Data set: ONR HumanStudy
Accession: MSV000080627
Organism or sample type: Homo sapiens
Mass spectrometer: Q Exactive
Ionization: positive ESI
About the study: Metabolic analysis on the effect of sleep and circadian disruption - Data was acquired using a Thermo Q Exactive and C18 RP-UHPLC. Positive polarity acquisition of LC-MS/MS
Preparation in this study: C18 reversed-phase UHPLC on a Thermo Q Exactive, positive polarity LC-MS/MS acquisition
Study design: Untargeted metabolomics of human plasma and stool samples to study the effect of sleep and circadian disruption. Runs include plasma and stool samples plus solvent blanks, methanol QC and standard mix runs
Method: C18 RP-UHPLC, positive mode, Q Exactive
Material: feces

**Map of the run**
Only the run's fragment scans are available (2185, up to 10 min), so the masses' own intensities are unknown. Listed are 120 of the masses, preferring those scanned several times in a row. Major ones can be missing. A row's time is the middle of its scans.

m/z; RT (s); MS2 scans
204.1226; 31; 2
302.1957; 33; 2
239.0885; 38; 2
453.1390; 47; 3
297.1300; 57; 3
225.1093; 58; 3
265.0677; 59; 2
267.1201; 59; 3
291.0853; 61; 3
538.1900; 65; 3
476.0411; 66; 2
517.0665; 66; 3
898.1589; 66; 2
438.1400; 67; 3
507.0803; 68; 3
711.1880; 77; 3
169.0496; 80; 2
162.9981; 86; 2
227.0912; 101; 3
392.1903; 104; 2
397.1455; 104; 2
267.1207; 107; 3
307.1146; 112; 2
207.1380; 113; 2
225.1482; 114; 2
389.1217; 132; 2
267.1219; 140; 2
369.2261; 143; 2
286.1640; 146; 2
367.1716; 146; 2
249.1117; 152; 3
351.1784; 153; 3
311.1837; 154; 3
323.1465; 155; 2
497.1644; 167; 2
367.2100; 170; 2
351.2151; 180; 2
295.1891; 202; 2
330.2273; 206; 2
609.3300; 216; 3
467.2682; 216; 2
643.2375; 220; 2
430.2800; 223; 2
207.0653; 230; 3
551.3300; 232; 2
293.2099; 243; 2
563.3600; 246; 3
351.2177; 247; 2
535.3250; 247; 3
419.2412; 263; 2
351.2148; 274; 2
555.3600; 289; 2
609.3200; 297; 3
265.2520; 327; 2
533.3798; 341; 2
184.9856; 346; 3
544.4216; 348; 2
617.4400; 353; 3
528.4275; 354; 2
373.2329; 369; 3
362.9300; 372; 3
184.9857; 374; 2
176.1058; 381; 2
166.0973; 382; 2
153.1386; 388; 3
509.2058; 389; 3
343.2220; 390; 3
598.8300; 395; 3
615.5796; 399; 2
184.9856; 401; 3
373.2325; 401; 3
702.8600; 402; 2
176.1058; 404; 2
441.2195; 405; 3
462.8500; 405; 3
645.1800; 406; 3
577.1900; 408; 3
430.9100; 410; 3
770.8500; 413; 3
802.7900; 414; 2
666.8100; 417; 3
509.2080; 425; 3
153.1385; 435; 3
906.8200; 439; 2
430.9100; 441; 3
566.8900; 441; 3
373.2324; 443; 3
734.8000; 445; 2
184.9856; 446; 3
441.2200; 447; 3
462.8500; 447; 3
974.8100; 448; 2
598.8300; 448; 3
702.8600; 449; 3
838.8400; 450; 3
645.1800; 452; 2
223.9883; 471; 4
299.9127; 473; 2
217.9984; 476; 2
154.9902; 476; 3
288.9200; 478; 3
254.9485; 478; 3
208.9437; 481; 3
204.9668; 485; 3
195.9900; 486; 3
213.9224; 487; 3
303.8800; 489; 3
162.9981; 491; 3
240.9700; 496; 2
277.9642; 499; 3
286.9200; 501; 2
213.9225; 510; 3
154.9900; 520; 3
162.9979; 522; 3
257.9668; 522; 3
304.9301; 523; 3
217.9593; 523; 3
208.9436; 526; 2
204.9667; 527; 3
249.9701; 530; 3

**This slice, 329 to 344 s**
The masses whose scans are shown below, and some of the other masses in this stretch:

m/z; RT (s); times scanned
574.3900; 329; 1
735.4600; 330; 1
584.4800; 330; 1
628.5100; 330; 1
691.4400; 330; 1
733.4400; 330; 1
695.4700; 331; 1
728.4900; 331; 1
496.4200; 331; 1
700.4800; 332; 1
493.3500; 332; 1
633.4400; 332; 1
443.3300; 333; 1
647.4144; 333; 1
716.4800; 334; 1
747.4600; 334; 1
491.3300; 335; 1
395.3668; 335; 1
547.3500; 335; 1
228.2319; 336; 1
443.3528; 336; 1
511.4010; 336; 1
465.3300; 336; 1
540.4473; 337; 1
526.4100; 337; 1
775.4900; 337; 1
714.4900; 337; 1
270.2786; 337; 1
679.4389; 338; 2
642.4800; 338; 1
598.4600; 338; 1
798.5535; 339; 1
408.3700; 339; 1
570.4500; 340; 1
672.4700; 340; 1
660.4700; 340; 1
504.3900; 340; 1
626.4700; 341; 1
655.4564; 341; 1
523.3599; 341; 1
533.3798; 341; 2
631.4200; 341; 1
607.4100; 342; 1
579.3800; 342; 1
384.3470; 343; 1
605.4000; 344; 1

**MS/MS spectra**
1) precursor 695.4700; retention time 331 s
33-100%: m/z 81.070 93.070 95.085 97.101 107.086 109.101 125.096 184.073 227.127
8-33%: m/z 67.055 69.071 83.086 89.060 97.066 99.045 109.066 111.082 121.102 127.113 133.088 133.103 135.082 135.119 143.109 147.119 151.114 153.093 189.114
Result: Fragments with one fitting formula: 127.113 C8H15O+, 121.102 C9H13+, 111.082 C7H11O+, 109.101 C8H13+, 109.066 C7H9O+, 107.086 C8H11+, 99.045 C5H7O2+, 97.101 C7H13+, 97.066 C6H9O+, 95.085 C7H11+, 93.070 C7H9+, 89.060 C4H9O2+, 83.086 C6H11+, 81.070 C6H9+, 69.071 C5H9+, 67.055 C5H7+. Often a marker: 89.060 (polyethylene glycol unit); isomers are possible.

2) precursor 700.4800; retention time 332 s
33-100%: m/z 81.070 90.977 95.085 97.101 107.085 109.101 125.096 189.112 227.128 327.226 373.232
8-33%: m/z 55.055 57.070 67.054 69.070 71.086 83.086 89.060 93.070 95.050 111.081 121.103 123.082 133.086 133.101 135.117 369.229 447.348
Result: Fragments with one fitting formula: 135.117 C10H15+, 133.101 C10H13+, 121.103 C9H13+, 109.101 C8H13+, 107.085 C8H11+, 97.101 C7H13+, 95.085 C7H11+, 95.050 C6H7O+, 93.070 C7H9+, 89.060 C4H9O2+, 83.086 C6H11+, 81.070 C6H9+, 71.086 C5H11+, 69.070 C5H9+, 67.054 C5H7+, 57.070 C4H9+, 55.055 C4H7+. Often a marker: 89.060 (polyethylene glycol unit); isomers are possible.

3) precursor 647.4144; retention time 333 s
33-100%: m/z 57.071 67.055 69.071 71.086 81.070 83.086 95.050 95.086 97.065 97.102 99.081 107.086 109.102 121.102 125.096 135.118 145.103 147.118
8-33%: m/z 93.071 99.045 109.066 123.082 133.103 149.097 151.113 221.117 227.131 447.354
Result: Fragments with one fitting formula: 121.102 C9H13+, 109.102 C8H13+, 109.066 C7H9O+, 107.086 C8H11+, 99.081 C6H11O+, 99.045 C5H7O2+, 97.102 C7H13+, 95.086 C7H11+, 93.071 C7H9+, 83.086 C6H11+, 81.070 C6H9+, 71.086 C5H11+, 69.071 C5H9+, 67.055 C5H7+, 57.071 C4H9+.

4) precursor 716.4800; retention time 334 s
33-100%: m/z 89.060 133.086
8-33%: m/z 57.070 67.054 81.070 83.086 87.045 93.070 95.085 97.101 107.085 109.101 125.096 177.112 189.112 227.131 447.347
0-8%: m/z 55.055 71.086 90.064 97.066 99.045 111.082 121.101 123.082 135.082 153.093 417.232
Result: Fragments with one fitting formula: 121.101 C9H13+, 111.082 C7H11O+, 109.101 C8H13+, 107.085 C8H11+, 97.101 C7H13+, 95.085 C7H11+, 93.070 C7H9+, 89.060 C4H9O2+, 87.045 C4H7O2+, 83.086 C6H11+, 81.070 C6H9+, 71.086 C5H11+, 67.054 C5H7+, 57.070 C4H9+, 55.055 C4H7+. Often a marker: 89.060 (polyethylene glycol unit); isomers are possible.

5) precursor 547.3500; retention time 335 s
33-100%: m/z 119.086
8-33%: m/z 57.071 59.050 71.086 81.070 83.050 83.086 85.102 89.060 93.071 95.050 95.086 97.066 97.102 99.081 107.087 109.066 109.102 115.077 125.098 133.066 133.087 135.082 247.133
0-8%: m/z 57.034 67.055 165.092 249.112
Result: Fragments with one fitting formula: 119.086 C9H11+, 115.077 C6H11O2+, 109.102 C8H13+, 109.066 C7H9O+, 107.087 C8H11+, 97.102 C7H13+, 97.066 C6H9O+, 95.086 C7H11+, 93.071 C7H9+, 89.060 C4H9O2+, 85.102 C6H13+, 83.086 C6H11+, 81.070 C6H9+, 71.086 C5H11+, 67.055 C5H7+, 59.050 C3H7O+, 57.071 C4H9+, 57.034 C3H5O+. Formula candidates: C28H51O10+, score 0.08.

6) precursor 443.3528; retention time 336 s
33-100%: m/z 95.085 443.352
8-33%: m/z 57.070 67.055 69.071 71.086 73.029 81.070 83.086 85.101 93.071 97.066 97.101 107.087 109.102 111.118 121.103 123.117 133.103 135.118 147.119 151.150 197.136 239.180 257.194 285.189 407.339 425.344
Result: Ion C29H47O3+, likely [M+H]+ of C29H46O3; structure open.
Fragment ions: 57.070 = C4H9+; 67.055 = C5H7+; 69.071 = C5H9+; 71.086 = C5H11+; 73.029 = C3H5O2+; 81.070 = C6H9+; 83.086 = C6H11+; 85.101 = C6H13+; 93.071 = C7H9+; 95.085 = C7H11+; 97.066 = C6H9O+; 97.101 = C7H13+; 107.087 = C8H11+; 109.102 = C8H13+; 111.118 = C8H15+; 123.117 = C9H15+; 239.180 = C18H23+; 425.344 = C29H45O2+ (H2O lost); 443.352 = precursor

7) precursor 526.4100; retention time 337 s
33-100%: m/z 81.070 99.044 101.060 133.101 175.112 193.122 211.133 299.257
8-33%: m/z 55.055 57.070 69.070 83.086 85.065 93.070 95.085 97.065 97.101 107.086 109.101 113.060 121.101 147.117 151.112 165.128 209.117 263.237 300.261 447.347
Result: Ion C30H56NO6+, likely [M+NH4]+ of C30H52O6; structure open.
Fragment ions: 55.055 = C4H7+; 57.070 = C4H9+; 69.070 = C5H9+; 81.070 = C6H9+; 83.086 = C6H11+; 85.065 = C5H9O+; 93.070 = C7H9+; 95.085 = C7H11+; 97.065 = C6H9O+; 97.101 = C7H13+; 99.044 = C5H7O2+; 101.060 = C5H9O2+; 107.086 = C8H11+; 109.101 = C8H13+; 113.060 = C6H9O2+; 121.101 = C9H13+; 133.101 = C10H13+; 147.117 = C11H15+; 151.112 = C10H15O+; 165.128 = C11H17O+; 175.112 = C12H15O+; 193.122 = C12H17O2+; 209.117 = C12H17O3+; 211.133 = C12H19O3+; 263.237 = C18H31O+; 299.257 = C18H35O3+; 447.347 = C28H47O4+

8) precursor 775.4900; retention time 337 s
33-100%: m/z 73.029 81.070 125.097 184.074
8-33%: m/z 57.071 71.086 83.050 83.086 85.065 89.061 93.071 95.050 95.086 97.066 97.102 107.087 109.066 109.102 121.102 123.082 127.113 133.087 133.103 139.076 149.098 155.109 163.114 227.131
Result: Fragments with one fitting formula: 127.113 C8H15O+, 121.102 C9H13+, 109.102 C8H13+, 109.066 C7H9O+, 107.087 C8H11+, 97.102 C7H13+, 95.086 C7H11+, 93.071 C7H9+, 89.061 C4H9O2+, 83.086 C6H11+, 81.070 C6H9+, 73.029 C3H5O2+, 71.086 C5H11+, 57.071 C4H9+. Often a marker: 89.061 (polyethylene glycol unit); isomers are possible.

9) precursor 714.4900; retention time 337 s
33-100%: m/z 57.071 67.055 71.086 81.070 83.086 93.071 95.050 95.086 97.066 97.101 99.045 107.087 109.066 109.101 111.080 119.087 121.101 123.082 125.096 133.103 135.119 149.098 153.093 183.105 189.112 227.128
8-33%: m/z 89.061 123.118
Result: Fragments with one fitting formula: 123.118 C9H15+, 121.101 C9H13+, 109.101 C8H13+, 109.066 C7H9O+, 107.087 C8H11+, 99.045 C5H7O2+, 97.101 C7H13+, 97.066 C6H9O+, 95.086 C7H11+, 93.071 C7H9+, 89.061 C4H9O2+, 83.086 C6H11+, 81.070 C6H9+, 71.086 C5H11+, 67.055 C5H7+, 57.071 C4H9+. Often a marker: 89.061 (polyethylene glycol unit); isomers are possible.

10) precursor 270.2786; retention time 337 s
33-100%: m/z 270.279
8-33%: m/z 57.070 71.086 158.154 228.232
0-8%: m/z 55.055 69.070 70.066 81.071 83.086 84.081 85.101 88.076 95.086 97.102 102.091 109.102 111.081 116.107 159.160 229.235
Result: Ion C17H36NO+, likely [M+H]+ of C17H35NO; structure open.
Fragment ions: 55.055 = C4H7+; 57.070 = C4H9+; 69.070 = C5H9+; 70.066 = C4H8N+; 71.086 = C5H11+; 81.071 = C6H9+; 83.086 = C6H11+; 84.081 = C5H10N+; 85.101 = C6H13+; 88.076 = C4H10NO+; 95.086 = C7H11+; 97.102 = C7H13+; 102.091 = C5H12NO+; 109.102 = C8H13+; 111.081 = C7H11O+; 116.107 = C6H14NO+; 158.154 = C9H20NO+; 228.232 = C14H30NO+ (C3H6 lost); 270.279 = precursor

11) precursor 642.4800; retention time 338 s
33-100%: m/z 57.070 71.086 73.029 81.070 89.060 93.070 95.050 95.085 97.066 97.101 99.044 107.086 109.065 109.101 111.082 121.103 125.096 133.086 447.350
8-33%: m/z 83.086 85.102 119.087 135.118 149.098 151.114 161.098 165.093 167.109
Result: Ion formula C32H68NO11+; adduct and structure open. This scan alone may not settle the call.
Fragment ions: 57.070 = C4H9+; 71.086 = C5H11+; 73.029 = C3H5O2+; 81.070 = C6H9+; 83.086 = C6H11+; 85.102 = C6H13+; 89.060 = C4H9O2+; 93.070 = C7H9+; 95.050 = C6H7O+; 95.085 = C7H11+; 97.066 = C6H9O+; 97.101 = C7H13+; 99.044 = C5H7O2+; 107.086 = C8H11+; 109.065 = C7H9O+; 109.101 = C8H13+; 111.082 = C7H11O+; 119.087 = C9H11+; 133.086 = C6H13O3+

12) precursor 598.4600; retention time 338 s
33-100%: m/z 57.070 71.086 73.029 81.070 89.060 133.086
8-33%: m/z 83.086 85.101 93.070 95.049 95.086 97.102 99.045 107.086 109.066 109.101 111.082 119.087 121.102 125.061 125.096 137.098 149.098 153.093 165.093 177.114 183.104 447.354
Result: Fragments with one fitting formula: 121.102 C9H13+, 111.082 C7H11O+, 109.101 C8H13+, 109.066 C7H9O+, 107.086 C8H11+, 99.045 C5H7O2+, 97.102 C7H13+, 95.086 C7H11+, 93.070 C7H9+, 89.060 C4H9O2+, 85.101 C6H13+, 83.086 C6H11+, 81.070 C6H9+, 73.029 C3H5O2+, 71.086 C5H11+, 57.070 C4H9+. Often a marker: 89.060 (polyethylene glycol unit); isomers are possible.

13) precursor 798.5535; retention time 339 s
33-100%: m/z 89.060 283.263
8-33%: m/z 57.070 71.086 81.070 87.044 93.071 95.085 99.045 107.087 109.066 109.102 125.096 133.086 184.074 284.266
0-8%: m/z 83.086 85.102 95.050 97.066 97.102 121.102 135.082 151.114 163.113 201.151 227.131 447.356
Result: Fragments with one fitting formula: 163.113 C11H15O+, 121.102 C9H13+, 109.102 C8H13+, 109.066 C7H9O+, 107.087 C8H11+, 99.045 C5H7O2+, 97.102 C7H13+, 97.066 C6H9O+, 95.085 C7H11+, 95.050 C6H7O+, 93.071 C7H9+, 89.060 C4H9O2+, 87.044 C4H7O2+, 85.102 C6H13+, 83.086 C6H11+, 81.070 C6H9+, 71.086 C5H11+, 57.070 C4H9+. Often a marker: 89.060 (polyethylene glycol unit); isomers are possible.

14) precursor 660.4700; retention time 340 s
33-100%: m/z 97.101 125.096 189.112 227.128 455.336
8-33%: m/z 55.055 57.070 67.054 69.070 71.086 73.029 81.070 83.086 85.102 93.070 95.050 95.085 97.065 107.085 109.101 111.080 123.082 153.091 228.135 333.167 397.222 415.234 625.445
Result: Ion C35H66NO10+, likely [M+NH4]+ of C35H62O10; structure open.
Fragment ions: 55.055 = C4H7+; 57.070 = C4H9+; 67.054 = C5H7+; 69.070 = C5H9+; 71.086 = C5H11+; 73.029 = C3H5O2+; 81.070 = C6H9+; 83.086 = C6H11+; 85.102 = C6H13+; 93.070 = C7H9+; 95.050 = C6H7O+; 95.085 = C7H11+; 97.065 = C6H9O+; 97.101 = C7H13+; 107.085 = C8H11+; 109.101 = C8H13+; 111.080 = C7H11O+; 153.091 = C9H13O2+; 189.112 = C9H17O4+; 227.128 = C12H19O4+; 333.167 = C19H25O5+; 415.234 = C21H35O8+; 455.336 = C26H47O6+

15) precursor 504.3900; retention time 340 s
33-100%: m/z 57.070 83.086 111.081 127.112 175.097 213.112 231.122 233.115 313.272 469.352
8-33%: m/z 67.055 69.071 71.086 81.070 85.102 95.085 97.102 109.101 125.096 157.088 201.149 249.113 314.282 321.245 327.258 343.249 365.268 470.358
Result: Ion formula C27H54NO7+; adduct and structure open. Likely class: Glycerolipids.
Fragment ions: 57.070 = C4H9+; 67.055 = C5H7+; 69.071 = C5H9+; 71.086 = C5H11+; 81.070 = C6H9+; 83.086 = C6H11+; 85.102 = C6H13+; 95.085 = C7H11+; 97.102 = C7H13+; 109.101 = C8H13+; 111.081 = C7H11O+; 127.112 = C8H15O+; 175.097 = C8H15O4+; 201.149 = C11H21O3+; 213.112 = C11H17O4+; 231.122 = C11H19O5+; 249.113 = C14H17O4+; 313.272 = C19H37O3+; 343.249 = C19H35O5+; 469.352 = C27H49O6+ (H2O + NH3 lost)

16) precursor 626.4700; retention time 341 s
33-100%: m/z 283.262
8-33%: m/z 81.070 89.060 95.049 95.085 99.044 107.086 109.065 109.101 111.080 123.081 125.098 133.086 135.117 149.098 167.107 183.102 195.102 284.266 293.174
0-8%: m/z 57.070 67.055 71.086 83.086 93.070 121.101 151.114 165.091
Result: Fragments with one fitting formula: 135.117 C10H15+, 121.101 C9H13+, 109.101 C8H13+, 107.086 C8H11+, 95.085 C7H11+, 93.070 C7H9+, 89.060 C4H9O2+, 83.086 C6H11+, 81.070 C6H9+, 71.086 C5H11+, 67.055 C5H7+, 57.070 C4H9+.

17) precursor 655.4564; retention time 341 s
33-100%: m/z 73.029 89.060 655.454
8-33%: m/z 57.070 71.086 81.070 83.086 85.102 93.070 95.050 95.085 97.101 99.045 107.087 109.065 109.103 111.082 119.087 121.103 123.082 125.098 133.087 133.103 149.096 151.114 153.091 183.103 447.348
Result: Fragments with one fitting formula: 111.082 C7H11O+, 109.103 C8H13+, 107.087 C8H11+, 99.045 C5H7O2+, 97.101 C7H13+, 95.085 C7H11+, 95.050 C6H7O+, 93.070 C7H9+, 89.060 C4H9O2+, 85.102 C6H13+, 83.086 C6H11+, 81.070 C6H9+, 73.029 C3H5O2+, 71.086 C5H11+, 57.070 C4H9+. Often a marker: 89.060 (polyethylene glycol unit); isomers are possible.

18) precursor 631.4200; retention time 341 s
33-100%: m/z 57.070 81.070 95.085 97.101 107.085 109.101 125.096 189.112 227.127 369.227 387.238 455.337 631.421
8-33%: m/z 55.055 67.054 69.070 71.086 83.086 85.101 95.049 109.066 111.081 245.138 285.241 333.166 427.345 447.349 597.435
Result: Tentative composition C37H59O8+.
Fragment ions: 55.055 = C4H7+; 57.070 = C4H9+; 67.054 = C5H7+; 69.070 = C5H9+; 71.086 = C5H11+; 81.070 = C6H9+; 83.086 = C6H11+; 85.101 = C6H13+; 95.049 = C6H7O+; 95.085 = C7H11+; 97.101 = C7H13+; 107.085 = C8H11+; 109.066 = C7H9O+; 109.101 = C8H13+; 111.081 = C7H11O+; 189.112 = C9H17O4+; 227.127 = C12H19O4+; 245.138 = C12H21O5+; 285.241 = C17H33O3+; 333.166 = C26H21+; 369.227 = C20H33O6+; 387.238 = C20H35O7+; 427.345 = C25H47O5+; 447.349 = C28H47O4+; 455.337 = C26H47O6+; 631.421 = precursor

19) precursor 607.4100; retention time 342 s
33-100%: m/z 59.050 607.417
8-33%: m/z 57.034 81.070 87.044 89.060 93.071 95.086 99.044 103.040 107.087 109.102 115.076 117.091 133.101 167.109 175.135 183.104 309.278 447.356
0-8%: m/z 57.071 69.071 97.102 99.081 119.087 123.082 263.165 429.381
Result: Fragments with one fitting formula: 133.101 C10H13+, 119.087 C9H11+, 109.102 C8H13+, 107.087 C8H11+, 99.081 C6H11O+, 97.102 C7H13+, 95.086 C7H11+, 93.071 C7H9+, 89.060 C4H9O2+, 87.044 C4H7O2+, 81.070 C6H9+, 69.071 C5H9+, 59.050 C3H7O+, 57.071 C4H9+, 57.034 C3H5O+.

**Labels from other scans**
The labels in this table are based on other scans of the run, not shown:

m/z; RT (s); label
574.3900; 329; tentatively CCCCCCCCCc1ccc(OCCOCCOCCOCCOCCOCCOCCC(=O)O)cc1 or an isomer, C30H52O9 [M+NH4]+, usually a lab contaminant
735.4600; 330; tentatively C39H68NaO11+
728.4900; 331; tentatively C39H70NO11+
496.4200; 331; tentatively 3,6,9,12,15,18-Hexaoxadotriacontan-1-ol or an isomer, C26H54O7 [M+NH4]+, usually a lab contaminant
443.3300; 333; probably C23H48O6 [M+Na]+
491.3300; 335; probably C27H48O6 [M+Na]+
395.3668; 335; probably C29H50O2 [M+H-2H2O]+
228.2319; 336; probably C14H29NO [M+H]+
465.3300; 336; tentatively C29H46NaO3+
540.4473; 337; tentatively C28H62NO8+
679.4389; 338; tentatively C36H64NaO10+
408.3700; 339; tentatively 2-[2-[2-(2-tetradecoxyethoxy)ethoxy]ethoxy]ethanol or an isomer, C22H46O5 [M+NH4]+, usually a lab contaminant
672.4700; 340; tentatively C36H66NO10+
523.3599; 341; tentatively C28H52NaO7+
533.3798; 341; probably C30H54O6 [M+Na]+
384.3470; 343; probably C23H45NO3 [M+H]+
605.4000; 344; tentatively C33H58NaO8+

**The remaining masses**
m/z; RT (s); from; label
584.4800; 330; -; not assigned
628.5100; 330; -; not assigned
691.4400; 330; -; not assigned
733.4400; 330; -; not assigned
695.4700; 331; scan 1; not assigned
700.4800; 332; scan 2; not assigned
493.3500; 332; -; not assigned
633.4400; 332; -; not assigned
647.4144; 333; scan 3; not assigned
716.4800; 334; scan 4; not assigned
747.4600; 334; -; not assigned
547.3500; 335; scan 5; not assigned
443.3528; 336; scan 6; probably C29H46O3 [M+H]+
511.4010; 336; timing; probably [M+H]+ of the molecule that gives 533.3798 (C30H54O6)
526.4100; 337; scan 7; probably C30H52O6 [M+NH4]+
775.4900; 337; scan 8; not assigned
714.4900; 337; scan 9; not assigned
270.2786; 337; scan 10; probably C17H35NO [M+H]+
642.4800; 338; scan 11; probably C32H68NO11+
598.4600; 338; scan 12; not assigned
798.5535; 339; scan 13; not assigned
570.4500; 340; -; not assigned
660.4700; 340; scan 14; probably C35H62O10 [M+NH4]+
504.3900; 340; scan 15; C27H54NO7+
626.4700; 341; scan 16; not assigned
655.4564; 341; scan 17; not assigned
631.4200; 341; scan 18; tentatively C37H59O8+
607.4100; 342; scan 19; not assigned
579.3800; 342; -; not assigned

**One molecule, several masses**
- At 341 s, 2 masses probably come from one molecule, C30H54O6: 533.3798 [M+Na]+ and 511.4010 [M+H]+.